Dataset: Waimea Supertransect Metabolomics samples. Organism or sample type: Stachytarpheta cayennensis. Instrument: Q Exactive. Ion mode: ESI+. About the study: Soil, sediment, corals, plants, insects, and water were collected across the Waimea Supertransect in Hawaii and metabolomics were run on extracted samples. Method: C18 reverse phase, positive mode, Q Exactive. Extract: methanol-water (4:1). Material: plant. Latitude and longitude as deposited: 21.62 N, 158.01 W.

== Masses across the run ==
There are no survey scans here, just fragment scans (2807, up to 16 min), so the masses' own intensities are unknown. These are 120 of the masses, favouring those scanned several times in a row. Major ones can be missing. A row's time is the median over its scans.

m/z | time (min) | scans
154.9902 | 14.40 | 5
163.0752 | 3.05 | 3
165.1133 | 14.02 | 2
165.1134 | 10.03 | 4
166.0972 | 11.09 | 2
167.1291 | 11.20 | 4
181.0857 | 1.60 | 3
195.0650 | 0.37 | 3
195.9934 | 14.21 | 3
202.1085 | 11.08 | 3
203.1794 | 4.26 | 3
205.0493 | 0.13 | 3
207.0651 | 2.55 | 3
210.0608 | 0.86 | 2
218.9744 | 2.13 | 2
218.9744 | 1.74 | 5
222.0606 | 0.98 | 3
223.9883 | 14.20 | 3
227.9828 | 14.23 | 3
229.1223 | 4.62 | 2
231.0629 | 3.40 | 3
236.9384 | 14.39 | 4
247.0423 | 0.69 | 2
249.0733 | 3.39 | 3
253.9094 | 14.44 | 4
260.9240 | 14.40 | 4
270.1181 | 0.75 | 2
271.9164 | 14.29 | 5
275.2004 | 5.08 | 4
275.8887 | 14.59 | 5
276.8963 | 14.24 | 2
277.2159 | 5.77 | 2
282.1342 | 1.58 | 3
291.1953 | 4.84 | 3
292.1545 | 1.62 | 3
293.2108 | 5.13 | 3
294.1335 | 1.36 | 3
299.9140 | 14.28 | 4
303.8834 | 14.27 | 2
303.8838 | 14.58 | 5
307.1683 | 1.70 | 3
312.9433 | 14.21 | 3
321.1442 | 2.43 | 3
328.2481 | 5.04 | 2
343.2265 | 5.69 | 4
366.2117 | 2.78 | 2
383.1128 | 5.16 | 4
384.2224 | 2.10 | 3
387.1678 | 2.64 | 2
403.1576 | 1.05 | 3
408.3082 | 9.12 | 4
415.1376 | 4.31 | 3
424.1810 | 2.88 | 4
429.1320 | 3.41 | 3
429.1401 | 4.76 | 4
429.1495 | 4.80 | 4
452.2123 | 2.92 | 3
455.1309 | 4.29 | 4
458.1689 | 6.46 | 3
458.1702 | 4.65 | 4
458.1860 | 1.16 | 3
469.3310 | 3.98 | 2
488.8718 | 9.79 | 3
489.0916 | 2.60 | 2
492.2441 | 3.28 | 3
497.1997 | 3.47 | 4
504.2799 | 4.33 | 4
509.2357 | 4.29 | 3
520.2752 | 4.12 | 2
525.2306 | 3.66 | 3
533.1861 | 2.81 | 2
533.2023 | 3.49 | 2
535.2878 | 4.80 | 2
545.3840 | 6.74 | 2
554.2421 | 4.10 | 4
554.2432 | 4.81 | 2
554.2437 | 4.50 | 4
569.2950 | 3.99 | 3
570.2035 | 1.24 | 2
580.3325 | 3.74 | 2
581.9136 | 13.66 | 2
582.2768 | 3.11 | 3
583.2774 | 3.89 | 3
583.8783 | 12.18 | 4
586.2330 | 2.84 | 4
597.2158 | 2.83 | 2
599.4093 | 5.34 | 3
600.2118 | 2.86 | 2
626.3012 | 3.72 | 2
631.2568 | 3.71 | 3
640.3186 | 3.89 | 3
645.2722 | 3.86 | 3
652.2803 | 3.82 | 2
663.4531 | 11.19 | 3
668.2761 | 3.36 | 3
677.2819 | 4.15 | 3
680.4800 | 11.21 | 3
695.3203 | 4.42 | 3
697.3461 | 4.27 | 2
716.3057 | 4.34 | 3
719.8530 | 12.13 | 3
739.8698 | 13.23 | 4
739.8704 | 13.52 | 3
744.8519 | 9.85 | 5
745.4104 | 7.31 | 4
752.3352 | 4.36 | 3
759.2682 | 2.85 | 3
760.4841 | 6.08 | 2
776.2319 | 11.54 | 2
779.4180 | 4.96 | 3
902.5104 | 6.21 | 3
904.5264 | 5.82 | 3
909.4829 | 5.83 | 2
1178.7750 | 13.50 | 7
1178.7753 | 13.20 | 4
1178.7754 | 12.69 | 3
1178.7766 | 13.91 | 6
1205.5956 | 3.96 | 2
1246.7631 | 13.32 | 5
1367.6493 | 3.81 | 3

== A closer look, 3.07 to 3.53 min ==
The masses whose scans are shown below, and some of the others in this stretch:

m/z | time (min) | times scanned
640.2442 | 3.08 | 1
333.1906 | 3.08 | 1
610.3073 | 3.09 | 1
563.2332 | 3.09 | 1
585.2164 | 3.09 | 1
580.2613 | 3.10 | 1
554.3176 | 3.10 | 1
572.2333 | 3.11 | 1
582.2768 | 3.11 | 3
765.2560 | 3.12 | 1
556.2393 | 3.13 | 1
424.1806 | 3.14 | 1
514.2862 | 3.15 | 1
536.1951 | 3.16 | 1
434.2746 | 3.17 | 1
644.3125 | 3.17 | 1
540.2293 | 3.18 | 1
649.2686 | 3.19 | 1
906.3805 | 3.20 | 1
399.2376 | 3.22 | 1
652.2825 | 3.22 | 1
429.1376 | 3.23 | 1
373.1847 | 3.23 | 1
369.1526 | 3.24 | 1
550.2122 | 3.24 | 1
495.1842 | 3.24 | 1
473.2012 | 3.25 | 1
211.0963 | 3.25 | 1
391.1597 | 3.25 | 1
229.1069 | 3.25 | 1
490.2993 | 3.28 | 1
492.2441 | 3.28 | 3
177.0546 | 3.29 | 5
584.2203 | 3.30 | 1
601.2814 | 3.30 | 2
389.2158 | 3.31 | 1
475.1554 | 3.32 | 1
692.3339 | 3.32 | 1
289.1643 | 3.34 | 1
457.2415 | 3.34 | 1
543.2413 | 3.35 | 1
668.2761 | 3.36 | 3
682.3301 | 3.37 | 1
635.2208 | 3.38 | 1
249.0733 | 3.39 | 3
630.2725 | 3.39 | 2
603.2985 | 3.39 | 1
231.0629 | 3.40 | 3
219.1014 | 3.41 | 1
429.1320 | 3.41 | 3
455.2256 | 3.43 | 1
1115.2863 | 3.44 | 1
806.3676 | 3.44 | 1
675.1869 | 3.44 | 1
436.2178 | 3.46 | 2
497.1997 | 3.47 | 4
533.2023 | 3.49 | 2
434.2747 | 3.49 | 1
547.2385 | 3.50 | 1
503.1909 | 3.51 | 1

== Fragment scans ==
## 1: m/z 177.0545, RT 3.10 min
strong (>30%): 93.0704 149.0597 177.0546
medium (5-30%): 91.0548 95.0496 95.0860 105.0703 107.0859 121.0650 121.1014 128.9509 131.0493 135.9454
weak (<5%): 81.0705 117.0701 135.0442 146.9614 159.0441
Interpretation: The ion is C10H9O3+. Confidence 1.00. Class: Benzofurans.
Peaks: m/z 177.0546 C10H9O3+ precursor; m/z 149.0597 C9H9O2+ (CO lost); m/z 135.0442 C8H7O2+ (C2H2O lost); m/z 131.0493 C9H7O+ (CH2O2 lost); m/z 121.0650 C8H9O+ (C2O2 lost); m/z 105.0703 C8H9+ (C2O3 lost); m/z 95.0496 C6H7O+ (C4H2O2 lost); m/z 93.0704 C7H9+ (C3O3 lost); m/z 91.0548 C7H7+ (C3H2O3 lost)

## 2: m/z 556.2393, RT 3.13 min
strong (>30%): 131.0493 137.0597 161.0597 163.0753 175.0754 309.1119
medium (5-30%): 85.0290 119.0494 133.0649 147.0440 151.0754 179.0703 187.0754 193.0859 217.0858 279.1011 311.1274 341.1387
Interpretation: [M+NH4]+ of C26H34O12; a weak lead is COc1cc(C(OC2OC(CO)C(O)C(O)C2O)C(CO)Oc2ccc(C=CCO)cc2OC)ccc1O or something close to it. Confidence 0.53.
Peaks: m/z 279.1011 C18H15O3+; m/z 217.0858 C13H13O3+; m/z 193.0859 C11H13O3+; m/z 187.0754 C12H11O2+; m/z 179.0703 C10H11O3+; m/z 175.0754 C11H11O2+; m/z 163.0753 C10H11O2+; m/z 161.0597 C10H9O2+; m/z 151.0754 C9H11O2+; m/z 147.0440 C9H7O2+; m/z 137.0597 C8H9O2+; m/z 133.0649 C9H9O+; m/z 131.0493 C9H7O+; m/z 119.0494 C8H7O+; m/z 85.0290 C4H5O2+

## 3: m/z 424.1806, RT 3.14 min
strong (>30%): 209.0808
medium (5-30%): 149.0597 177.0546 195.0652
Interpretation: Ion C17H30NO11+, likely [M+NH4]+ of C17H26O11; structure open. Confidence 0.99.
Peaks: m/z 209.0808 C11H13O4+; m/z 195.0652 C10H11O4+; m/z 177.0546 C10H9O3+; m/z 149.0597 C9H9O2+
Structure candidates for C17H26O11 [M+NH4]+, most likely first: Ipolamiide, COC(=O)C1=COC(OC2OC(CO)C(O)C(O)C2O)C2C(C)(O)CCC12O: 0.29; 5,9-epi-penstemoside, COC(=O)C1=COC(OC2OC(CO)C(O)C(O)C2O)C2C(C)CC(O)C12O: 0.06; Shanzhiside methyl ester, COC(=O)C1=COC(OC2OC(CO)C(O)C(O)C2O)C2C1C(O)CC2(C)O: 0.06; none of these: 0.59

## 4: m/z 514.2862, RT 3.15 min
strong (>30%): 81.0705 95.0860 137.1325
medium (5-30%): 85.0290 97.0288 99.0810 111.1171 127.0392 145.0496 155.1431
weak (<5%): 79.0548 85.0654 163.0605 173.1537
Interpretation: Ion C22H44NO12+, likely [M+NH4]+ of C22H40O12; structure open. Confidence 0.98.
Peaks: m/z 173.1537 C10H21O2+; m/z 155.1431 C10H19O+; m/z 145.0496 C6H9O4+; m/z 137.1325 C10H17+; m/z 127.0392 C6H7O3+; m/z 111.1171 C8H15+; m/z 99.0810 C6H11O+; m/z 97.0288 C5H5O2+; m/z 95.0860 C7H11+; m/z 85.0290 C4H5O2+; m/z 81.0705 C6H9+

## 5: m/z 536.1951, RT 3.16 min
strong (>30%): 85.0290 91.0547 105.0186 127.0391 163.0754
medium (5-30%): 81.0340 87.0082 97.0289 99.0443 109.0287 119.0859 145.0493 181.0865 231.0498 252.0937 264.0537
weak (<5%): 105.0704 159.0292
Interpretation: Ion C22H34NO14+, likely [M+NH4]+ of C22H30O14; structure open. Confidence 0.98.
Peaks: m/z 231.0498 C9H11O7+; m/z 181.0865 C10H13O3+; m/z 163.0754 C10H11O2+; m/z 145.0493 C6H9O4+; m/z 127.0391 C6H7O3+; m/z 119.0859 C9H11+; m/z 109.0287 C6H5O2+; m/z 105.0704 C8H9+; m/z 105.0186 C3H5O4+; m/z 99.0443 C5H7O2+; m/z 97.0289 C5H5O2+; m/z 91.0547 C7H7+; m/z 87.0082 C3H3O3+; m/z 85.0290 C4H5O2+; m/z 81.0340 C5H5O+

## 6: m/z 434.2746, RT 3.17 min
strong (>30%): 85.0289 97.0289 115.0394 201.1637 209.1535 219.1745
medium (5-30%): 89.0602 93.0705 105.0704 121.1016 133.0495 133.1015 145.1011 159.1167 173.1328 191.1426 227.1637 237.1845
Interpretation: Ion C21H40NO8+, likely [M+NH4]+ of C21H36O8; structure open. Confidence 0.99.
Peaks: m/z 237.1845 C15H25O2+; m/z 227.1637 C13H23O3+; m/z 219.1745 C15H23O+; m/z 209.1535 C13H21O2+; m/z 201.1637 C15H21+; m/z 191.1426 C13H19O+; m/z 173.1328 C13H17+; m/z 159.1167 C12H15+; m/z 145.1011 C11H13+; m/z 133.1015 C10H13+; m/z 133.0495 C5H9O4+; m/z 121.1016 C9H13+; m/z 115.0394 C5H7O3+; m/z 105.0704 C8H9+; m/z 97.0289 C5H5O2+; m/z 93.0705 C7H9+; m/z 89.0602 C4H9O2+; m/z 85.0289 C4H5O2+
Structure candidates for C21H36O8 [M+NH4]+, most likely first: C=C(C)C1CC2C(C)(CCC(OC3OC(CO)C(O)C(O)C3O)C2(C)O)CC1O: 0.06; CC1C(=O)CC(O)C2(C)CCC(C(C)(C)OC3OC(CO)C(O)C(O)C3O)CC12: 0.04; C=C1CC(O)C(O)C2(C)CCC(C(C)(C)OC3OC(CO)C(O)C(O)C3O)CC12: 0.03; C=C(C)C1CC2C(C)(CCC(O)C2(C)OC2OC(CO)C(O)C(O)C2O)CC1O: 0.03; none of these: 0.84

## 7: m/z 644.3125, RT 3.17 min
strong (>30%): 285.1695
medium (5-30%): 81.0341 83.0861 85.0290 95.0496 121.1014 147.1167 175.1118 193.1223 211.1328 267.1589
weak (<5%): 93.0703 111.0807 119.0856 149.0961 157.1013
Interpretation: Ion C27H50NO16+, likely [M+NH4]+ of C27H46O16; structure open. Confidence 0.99.
Peaks: m/z 285.1695 C15H25O5+; m/z 267.1589 C15H23O4+; m/z 211.1328 C12H19O3+; m/z 193.1223 C12H17O2+; m/z 175.1118 C12H15O+; m/z 157.1013 C12H13+; m/z 147.1167 C11H15+; m/z 121.1014 C9H13+; m/z 95.0496 C6H7O+; m/z 85.0290 C4H5O2+; m/z 83.0861 C6H11+; m/z 81.0341 C5H5O+

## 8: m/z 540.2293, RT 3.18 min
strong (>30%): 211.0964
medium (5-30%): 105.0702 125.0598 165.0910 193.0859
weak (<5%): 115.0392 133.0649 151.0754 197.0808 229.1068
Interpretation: Ion C22H38NO14+, likely [M+NH4]+ of C22H34O14; structure open. Confidence 1.00.
Peaks: m/z 229.1068 C11H17O5+; m/z 211.0964 C11H15O4+; m/z 197.0808 C10H13O4+; m/z 193.0859 C11H13O3+; m/z 165.0910 C10H13O2+; m/z 133.0649 C9H9O+; m/z 125.0598 C7H9O2+; m/z 105.0702 C8H9+

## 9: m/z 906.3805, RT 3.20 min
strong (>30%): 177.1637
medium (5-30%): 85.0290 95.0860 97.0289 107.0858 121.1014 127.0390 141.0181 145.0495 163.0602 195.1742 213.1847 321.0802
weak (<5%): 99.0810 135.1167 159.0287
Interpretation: By mass alone: 163.0602 C6H11O5+, 127.0390 C6H7O3+, 121.1014 C9H13+, 107.0858 C8H11+, 97.0289 C5H5O2+, 95.0860 C7H11+, 85.0290 C4H5O2+.

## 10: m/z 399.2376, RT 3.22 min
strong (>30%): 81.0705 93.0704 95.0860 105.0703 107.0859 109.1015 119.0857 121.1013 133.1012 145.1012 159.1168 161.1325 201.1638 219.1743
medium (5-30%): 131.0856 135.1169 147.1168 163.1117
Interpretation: Elutes with scan 6, and together they fit one molecule, C21H36O8, as [M+NH4]+ there and [M+H-H2O]+ here. The ion is then C21H35O7+.
Peaks: m/z 219.1743 C15H23O+; m/z 201.1638 C15H21+; m/z 163.1117 C11H15O+; m/z 161.1325 C12H17+; m/z 159.1168 C12H15+; m/z 147.1168 C11H15+; m/z 145.1012 C11H13+; m/z 135.1169 C10H15+; m/z 133.1012 C10H13+; m/z 131.0856 C10H11+; m/z 121.1013 C9H13+; m/z 119.0857 C9H11+; m/z 109.1015 C8H13+; m/z 107.0859 C8H11+; m/z 105.0703 C8H9+; m/z 95.0860 C7H11+; m/z 93.0704 C7H9+; m/z 81.0705 C6H9+

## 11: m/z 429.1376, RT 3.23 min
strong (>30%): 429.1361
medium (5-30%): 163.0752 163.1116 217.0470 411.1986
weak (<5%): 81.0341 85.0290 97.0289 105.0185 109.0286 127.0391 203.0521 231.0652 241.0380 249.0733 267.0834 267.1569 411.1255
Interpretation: Elutes with scan 3, and the two masses fit one molecule, C17H26O11, as [M+NH4]+ there and [M+Na]+ here. So this ion is probably C17H26NaO11+.
Peaks: m/z 429.1361 C17H26NaO11+ precursor; m/z 411.1255 C17H24NaO10+ (H2O lost); m/z 267.1569 C13H24NaO4+; m/z 267.0834 C11H16NaO6+; m/z 249.0733 C11H14NaO5+; m/z 231.0652 C13H11O4+; m/z 217.0470 C10H10NaO4+; m/z 203.0521 C6H12NaO6+; m/z 163.1116 C11H15O+; m/z 163.0752 C10H11O2+; m/z 127.0391 C6H7O3+; m/z 109.0286 C6H5O2+; m/z 105.0185 C3H5O4+; m/z 97.0289 C5H5O2+; m/z 85.0290 C4H5O2+; m/z 81.0341 C5H5O+

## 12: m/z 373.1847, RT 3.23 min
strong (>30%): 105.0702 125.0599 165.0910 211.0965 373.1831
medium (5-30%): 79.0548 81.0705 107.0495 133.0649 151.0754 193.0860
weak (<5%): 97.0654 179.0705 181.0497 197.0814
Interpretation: Tentative formulas, best first: C18H29O8+, score 0.56. If C18H29O8+: peaks explained: 211.0965 C11H15O4+, 197.0814 C10H13O4+, 193.0860 C11H13O3+, 181.0497 C9H9O4+, 179.0705 C10H11O3+, 165.0910 C10H13O2+, 151.0754 C9H11O2+, 133.0649 C9H9O+, 125.0599 C7H9O2+, 107.0495 C7H7O+, 105.0702 C8H9+, 81.0705 C6H9+, 79.0548 C6H7+.

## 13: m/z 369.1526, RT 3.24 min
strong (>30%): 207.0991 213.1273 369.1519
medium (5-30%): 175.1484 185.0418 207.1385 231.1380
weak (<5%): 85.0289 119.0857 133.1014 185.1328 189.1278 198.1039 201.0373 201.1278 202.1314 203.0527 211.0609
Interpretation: Ion C16H26NaO8+, likely [M+Na]+ of C16H26O8; structure open. Confidence 0.94.
Peaks: m/z 369.1519 C16H26NaO8+ precursor; m/z 231.1380 C15H19O2+; m/z 213.1273 C15H17O+; m/z 211.0609 C10H11O5+; m/z 207.1385 C13H19O2+; m/z 207.0991 C10H16NaO3+; m/z 201.0373 C6H10NaO6+; m/z 189.1278 C13H17O+; m/z 185.0418 C6H10NaO5+; m/z 175.1484 C13H19+; m/z 85.0289 C4H5O2+

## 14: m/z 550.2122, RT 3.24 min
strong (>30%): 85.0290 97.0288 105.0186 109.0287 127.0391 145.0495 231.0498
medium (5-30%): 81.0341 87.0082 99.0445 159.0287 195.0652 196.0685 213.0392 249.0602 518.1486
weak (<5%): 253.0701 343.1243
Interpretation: Ion C23H36NO14+, likely [M+NH4]+ of C23H32O14; structure open. Confidence 0.98.
Peaks: m/z 249.0602 C9H13O8+; m/z 231.0498 C9H11O7+; m/z 213.0392 C9H9O6+; m/z 195.0652 C10H11O4+; m/z 159.0287 C6H7O5+; m/z 145.0495 C6H9O4+; m/z 127.0391 C6H7O3+; m/z 109.0287 C6H5O2+; m/z 105.0186 C3H5O4+; m/z 99.0445 C5H7O2+; m/z 97.0288 C5H5O2+; m/z 87.0082 C3H3O3+; m/z 85.0290 C4H5O2+; m/z 81.0341 C5H5O+

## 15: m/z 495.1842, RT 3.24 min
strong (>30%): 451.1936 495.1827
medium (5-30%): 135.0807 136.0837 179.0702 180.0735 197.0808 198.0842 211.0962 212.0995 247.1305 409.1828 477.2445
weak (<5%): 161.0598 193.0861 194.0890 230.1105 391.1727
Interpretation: Ion C22H32NaO11+, likely [M+Na]+ of C22H32O11; structure open. A better scan would help confirm this. Confidence 0.76.
Peaks: m/z 495.1827 C22H32NaO11+ precursor; m/z 451.1936 C21H32NaO9+ (CO2 lost); m/z 409.1828 C19H30NaO8+ (C3H2O3 lost); m/z 391.1727 C19H28NaO7+; m/z 247.1305 C13H20NaO3+; m/z 211.0962 C11H15O4+; m/z 197.0808 C10H13O4+; m/z 193.0861 C11H13O3+; m/z 179.0702 C10H11O3+; m/z 161.0598 C10H9O2+; m/z 135.0807 C9H11O+

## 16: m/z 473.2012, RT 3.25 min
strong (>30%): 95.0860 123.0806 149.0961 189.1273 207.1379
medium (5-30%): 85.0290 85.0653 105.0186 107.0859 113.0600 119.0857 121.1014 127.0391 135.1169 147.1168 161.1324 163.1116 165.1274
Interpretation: Comes out with scan 15, and the two masses fit one molecule, C22H32O11, as [M+Na]+ there and [M+H]+ here. The ion is then C22H33O11+.
Peaks: m/z 207.1379 C13H19O2+; m/z 189.1273 C13H17O+; m/z 165.1274 C11H17O+; m/z 163.1116 C11H15O+; m/z 161.1324 C12H17+; m/z 149.0961 C10H13O+; m/z 147.1168 C11H15+; m/z 135.1169 C10H15+; m/z 127.0391 C6H7O3+; m/z 123.0806 C8H11O+; m/z 121.1014 C9H13+; m/z 119.0857 C9H11+; m/z 113.0600 C6H9O2+; m/z 107.0859 C8H11+; m/z 105.0186 C3H5O4+; m/z 95.0860 C7H11+; m/z 85.0653 C5H9O+; m/z 85.0290 C4H5O2+

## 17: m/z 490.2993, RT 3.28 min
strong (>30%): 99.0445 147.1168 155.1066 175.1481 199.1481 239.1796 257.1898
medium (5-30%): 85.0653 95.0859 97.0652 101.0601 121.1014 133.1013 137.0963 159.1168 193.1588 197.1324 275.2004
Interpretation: By mass alone: 159.1168 C12H15+, 155.1066 C9H15O2+, 147.1168 C11H15+, 137.0963 C9H13O+, 133.1013 C10H13+, 121.1014 C9H13+, 101.0601 C5H9O2+, 99.0445 C5H7O2+, 97.0652 C6H9O+, 95.0859 C7H11+, 85.0653 C5H9O+. Tentative formulas, best first: C28H44NO4S+, score 0.33; C24H44NO9+, score 0.10.

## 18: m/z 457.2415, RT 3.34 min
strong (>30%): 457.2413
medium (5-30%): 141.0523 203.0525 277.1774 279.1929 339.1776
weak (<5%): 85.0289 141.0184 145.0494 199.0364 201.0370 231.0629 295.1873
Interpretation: Ion C21H38NaO9+, likely [M+Na]+ of C21H38O9; structure open. Confidence 0.78.
Peaks: m/z 457.2413 C21H38NaO9+ precursor; m/z 339.1776 C16H28NaO6+; m/z 279.1929 C15H28NaO3+; m/z 277.1774 C15H26NaO3+; m/z 203.0525 C6H12NaO6+; m/z 201.0370 C6H10NaO6+; m/z 141.0523 C5H10NaO3+; m/z 85.0289 C4H5O2+
Structure candidates for C21H38O9 [M+Na]+, most likely first: C=CC(C)(CCC=C(C)CC(O)C(O)C(C)(C)O)OC1OC(CO)C(O)C(O)C1O (in silico): 0.15; CC(=CCOC1OC(CO)C(O)C(O)C1O)CCC=C(C)CC(O)C(O)C(C)(C)O (in silico): 0.03; none of these: 0.82

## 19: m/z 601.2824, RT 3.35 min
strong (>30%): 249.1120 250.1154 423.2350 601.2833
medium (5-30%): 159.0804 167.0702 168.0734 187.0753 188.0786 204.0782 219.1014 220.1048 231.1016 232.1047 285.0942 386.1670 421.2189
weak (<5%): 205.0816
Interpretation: Ion C27H46NaO13+, likely [M+Na]+ of C27H46O13; structure open. A better scan would help confirm this. Confidence 0.93.
Peaks: m/z 601.2833 C27H46NaO13+ precursor; m/z 423.2350 C21H36NaO7+; m/z 421.2189 C21H34NaO7+; m/z 285.0942 C11H18NaO7+; m/z 249.1120 C14H17O4+; m/z 231.1016 C14H15O3+; m/z 219.1014 C13H15O3+; m/z 204.0782 C12H12O3+•; m/z 187.0753 C12H11O2+; m/z 167.0702 C9H11O3+; m/z 159.0804 C11H11O+
Structure candidates for C27H46O13 [M+Na]+, most likely first: CC(=CCOC1OC(CO)C(O)C(O)C1O)CCC=C(C)C(O)CC=C(C)COC1OC(CO)C(O)C(O)C1O (in silico): 0.12; none of these: 0.88

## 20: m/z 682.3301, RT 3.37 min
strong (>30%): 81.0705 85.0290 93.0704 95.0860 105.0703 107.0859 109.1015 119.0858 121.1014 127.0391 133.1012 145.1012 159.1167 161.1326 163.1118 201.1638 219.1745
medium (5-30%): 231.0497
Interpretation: Ion formula probably C30H52NO16+. Confidence 0.75.
Peaks: m/z 231.0497 C9H11O7+; m/z 219.1745 C15H23O+; m/z 201.1638 C15H21+; m/z 163.1118 C11H15O+; m/z 161.1326 C12H17+; m/z 159.1167 C12H15+; m/z 145.1012 C11H13+; m/z 133.1012 C10H13+; m/z 127.0391 C6H7O3+; m/z 121.1014 C9H13+; m/z 119.0858 C9H11+; m/z 109.1015 C8H13+; m/z 107.0859 C8H11+; m/z 105.0703 C8H9+; m/z 95.0860 C7H11+; m/z 93.0704 C7H9+; m/z 85.0290 C4H5O2+; m/z 81.0705 C6H9+

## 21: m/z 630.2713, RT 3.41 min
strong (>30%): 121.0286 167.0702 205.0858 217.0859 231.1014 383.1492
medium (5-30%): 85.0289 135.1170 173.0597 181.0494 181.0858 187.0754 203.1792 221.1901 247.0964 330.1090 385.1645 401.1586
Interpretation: By mass alone: 135.1170 C10H15+, 85.0289 C4H5O2+.

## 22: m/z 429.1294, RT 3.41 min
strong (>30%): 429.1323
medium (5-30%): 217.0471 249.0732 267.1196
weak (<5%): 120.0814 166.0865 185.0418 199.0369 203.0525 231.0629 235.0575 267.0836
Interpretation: Tentative formulas, best first: C22H25N2O3S2+, score 0.16.

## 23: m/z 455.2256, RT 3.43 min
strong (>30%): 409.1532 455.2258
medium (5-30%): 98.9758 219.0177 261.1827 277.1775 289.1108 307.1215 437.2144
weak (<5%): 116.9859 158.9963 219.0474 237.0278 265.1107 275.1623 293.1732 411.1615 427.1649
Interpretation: Ion formula probably C21H36NaO9+.

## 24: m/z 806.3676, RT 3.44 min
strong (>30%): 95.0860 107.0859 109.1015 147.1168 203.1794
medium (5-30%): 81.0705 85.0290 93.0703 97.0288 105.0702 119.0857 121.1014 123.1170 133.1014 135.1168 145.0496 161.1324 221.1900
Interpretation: By mass alone: 161.1324 C12H17+, 147.1168 C11H15+, 145.0496 C6H9O4+, 135.1168 C10H15+, 133.1014 C10H13+, 123.1170 C9H15+, 121.1014 C9H13+, 119.0857 C9H11+, 109.1015 C8H13+, 107.0859 C8H11+, 105.0702 C8H9+, 97.0288 C5H5O2+, 95.0860 C7H11+, 93.0703 C7H9+, 85.0290 C4H5O2+, 81.0705 C6H9+.

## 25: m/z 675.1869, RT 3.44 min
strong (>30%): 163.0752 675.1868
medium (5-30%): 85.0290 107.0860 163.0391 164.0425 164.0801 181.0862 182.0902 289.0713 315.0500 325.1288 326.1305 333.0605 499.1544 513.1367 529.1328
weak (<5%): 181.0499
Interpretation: Precursor loses C6H10O5 to 513.1367, C6H8O6 to 499.1544. By mass alone: 107.0860 C8H11+, 85.0290 C4H5O2+.

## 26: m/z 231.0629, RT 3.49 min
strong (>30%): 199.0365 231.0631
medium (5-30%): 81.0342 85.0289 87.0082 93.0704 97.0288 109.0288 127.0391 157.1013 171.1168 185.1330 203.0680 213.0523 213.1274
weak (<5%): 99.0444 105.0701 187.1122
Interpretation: Ion C11H12NaO4+, likely [M+Na]+ of C11H12O4; structure open. A better scan would help confirm this. Confidence 0.79.
Peaks: m/z 231.0631 C11H12NaO4+ precursor; m/z 213.0523 C11H10NaO3+ (H2O lost); m/z 203.0680 C10H12NaO3+ (CO lost); m/z 199.0365 C10H8NaO3+ (CH4O lost); m/z 127.0391 C6H7O3+; m/z 109.0288 C6H5O2+; m/z 105.0701 C8H9+; m/z 99.0444 C5H7O2+; m/z 97.0288 C5H5O2+; m/z 93.0704 C7H9+; m/z 87.0082 C3H3O3+; m/z 85.0289 C4H5O2+; m/z 81.0342 C5H5O+

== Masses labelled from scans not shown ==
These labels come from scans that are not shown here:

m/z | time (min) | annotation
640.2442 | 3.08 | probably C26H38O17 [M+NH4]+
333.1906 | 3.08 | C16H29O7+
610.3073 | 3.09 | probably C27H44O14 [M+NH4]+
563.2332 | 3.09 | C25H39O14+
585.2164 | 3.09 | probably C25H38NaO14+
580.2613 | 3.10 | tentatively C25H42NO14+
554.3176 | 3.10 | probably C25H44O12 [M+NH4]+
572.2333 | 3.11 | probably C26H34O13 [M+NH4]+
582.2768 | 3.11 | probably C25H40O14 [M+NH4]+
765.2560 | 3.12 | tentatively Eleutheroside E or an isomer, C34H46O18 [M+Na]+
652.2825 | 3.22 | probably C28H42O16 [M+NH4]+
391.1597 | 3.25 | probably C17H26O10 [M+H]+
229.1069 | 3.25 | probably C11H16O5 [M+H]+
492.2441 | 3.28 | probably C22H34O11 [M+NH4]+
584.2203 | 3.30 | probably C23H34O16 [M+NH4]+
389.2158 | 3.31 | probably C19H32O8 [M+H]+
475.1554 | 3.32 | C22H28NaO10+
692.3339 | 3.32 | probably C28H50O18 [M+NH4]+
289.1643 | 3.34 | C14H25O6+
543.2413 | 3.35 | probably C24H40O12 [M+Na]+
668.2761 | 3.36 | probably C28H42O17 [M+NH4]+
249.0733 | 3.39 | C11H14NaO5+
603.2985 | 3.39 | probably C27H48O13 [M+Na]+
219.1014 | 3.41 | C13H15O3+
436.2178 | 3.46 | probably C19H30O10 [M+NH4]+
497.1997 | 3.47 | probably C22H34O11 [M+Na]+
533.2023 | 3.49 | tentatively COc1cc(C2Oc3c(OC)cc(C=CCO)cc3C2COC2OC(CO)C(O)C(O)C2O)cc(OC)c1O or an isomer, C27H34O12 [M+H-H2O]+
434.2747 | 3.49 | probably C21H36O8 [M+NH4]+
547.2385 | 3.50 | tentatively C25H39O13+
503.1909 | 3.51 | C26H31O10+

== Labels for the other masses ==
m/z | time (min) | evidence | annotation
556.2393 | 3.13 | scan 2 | tentatively COc1cc(C(OC2OC(CO)C(O)C(O)C2O)C(CO)Oc2ccc(C=CCO)cc2OC)ccc1O or an isomer, C26H34O12 [M+NH4]+
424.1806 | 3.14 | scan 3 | probably C17H26O11 [M+NH4]+
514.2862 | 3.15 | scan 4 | probably C22H40O12 [M+NH4]+
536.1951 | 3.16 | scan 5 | probably C22H30O14 [M+NH4]+
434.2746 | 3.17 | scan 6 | probably C21H36O8 [M+NH4]+
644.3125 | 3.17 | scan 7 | probably C27H46O16 [M+NH4]+
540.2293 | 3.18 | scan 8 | probably C22H34O14 [M+NH4]+
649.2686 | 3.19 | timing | probably [M+Na]+ of the molecule that gives 644.3125 (C27H46O16)
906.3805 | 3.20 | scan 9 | unassigned
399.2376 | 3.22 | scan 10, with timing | probably [M+H-H2O]+ of the molecule that gives 434.2746 (C21H36O8)
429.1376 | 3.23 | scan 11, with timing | probably [M+Na]+ of the molecule that gives 424.1806 (C17H26O11)
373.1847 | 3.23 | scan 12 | unassigned
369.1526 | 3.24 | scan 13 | probably C16H26O8 [M+Na]+
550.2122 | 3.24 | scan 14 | probably C23H32O14 [M+NH4]+
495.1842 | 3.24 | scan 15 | probably C22H32O11 [M+Na]+
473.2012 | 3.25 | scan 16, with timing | probably [M+H]+ of the molecule that gives 495.1842 (C22H32O11)
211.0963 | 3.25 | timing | probably [M+H-H2O]+ of the molecule that gives 229.1069 (C11H16O5)
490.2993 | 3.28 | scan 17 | unassigned
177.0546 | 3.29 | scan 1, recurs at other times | C10H9O3+ (perhaps background, or a peak's tail)
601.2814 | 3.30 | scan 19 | probably C27H46O13 [M+Na]+
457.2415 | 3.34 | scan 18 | probably C21H38O9 [M+Na]+
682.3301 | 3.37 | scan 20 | tentatively C30H52NO16+
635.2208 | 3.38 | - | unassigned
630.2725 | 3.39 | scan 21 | unassigned
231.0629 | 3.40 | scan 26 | probably C11H12O4 [M+Na]+
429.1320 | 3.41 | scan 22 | unassigned
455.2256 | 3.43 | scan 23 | tentatively C21H36NaO9+
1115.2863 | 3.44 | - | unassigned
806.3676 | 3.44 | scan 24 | unassigned
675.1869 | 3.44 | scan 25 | unassigned

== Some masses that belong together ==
- At 3.14 min, 2 masses probably come from one molecule, C17H26O11: 424.1806 [M+NH4]+ and 429.1376 [M+Na]+.
- At 3.17 min, 2 masses probably come from one molecule, C21H36O8: 434.2746 [M+NH4]+ and 399.2376 [M+H-H2O]+.
- At 3.17 min, 2 masses probably come from one molecule, C27H46O16: 644.3125 [M+NH4]+ and 649.2686 [M+Na]+.
- At 3.24 min, 2 masses probably come from one molecule, C22H32O11: 495.1842 [M+Na]+ and 473.2012 [M+H]+.
- At 3.25 min, 2 masses probably come from one molecule, C11H16O5: 229.1069 [M+H]+ and 211.0963 [M+H-H2O]+.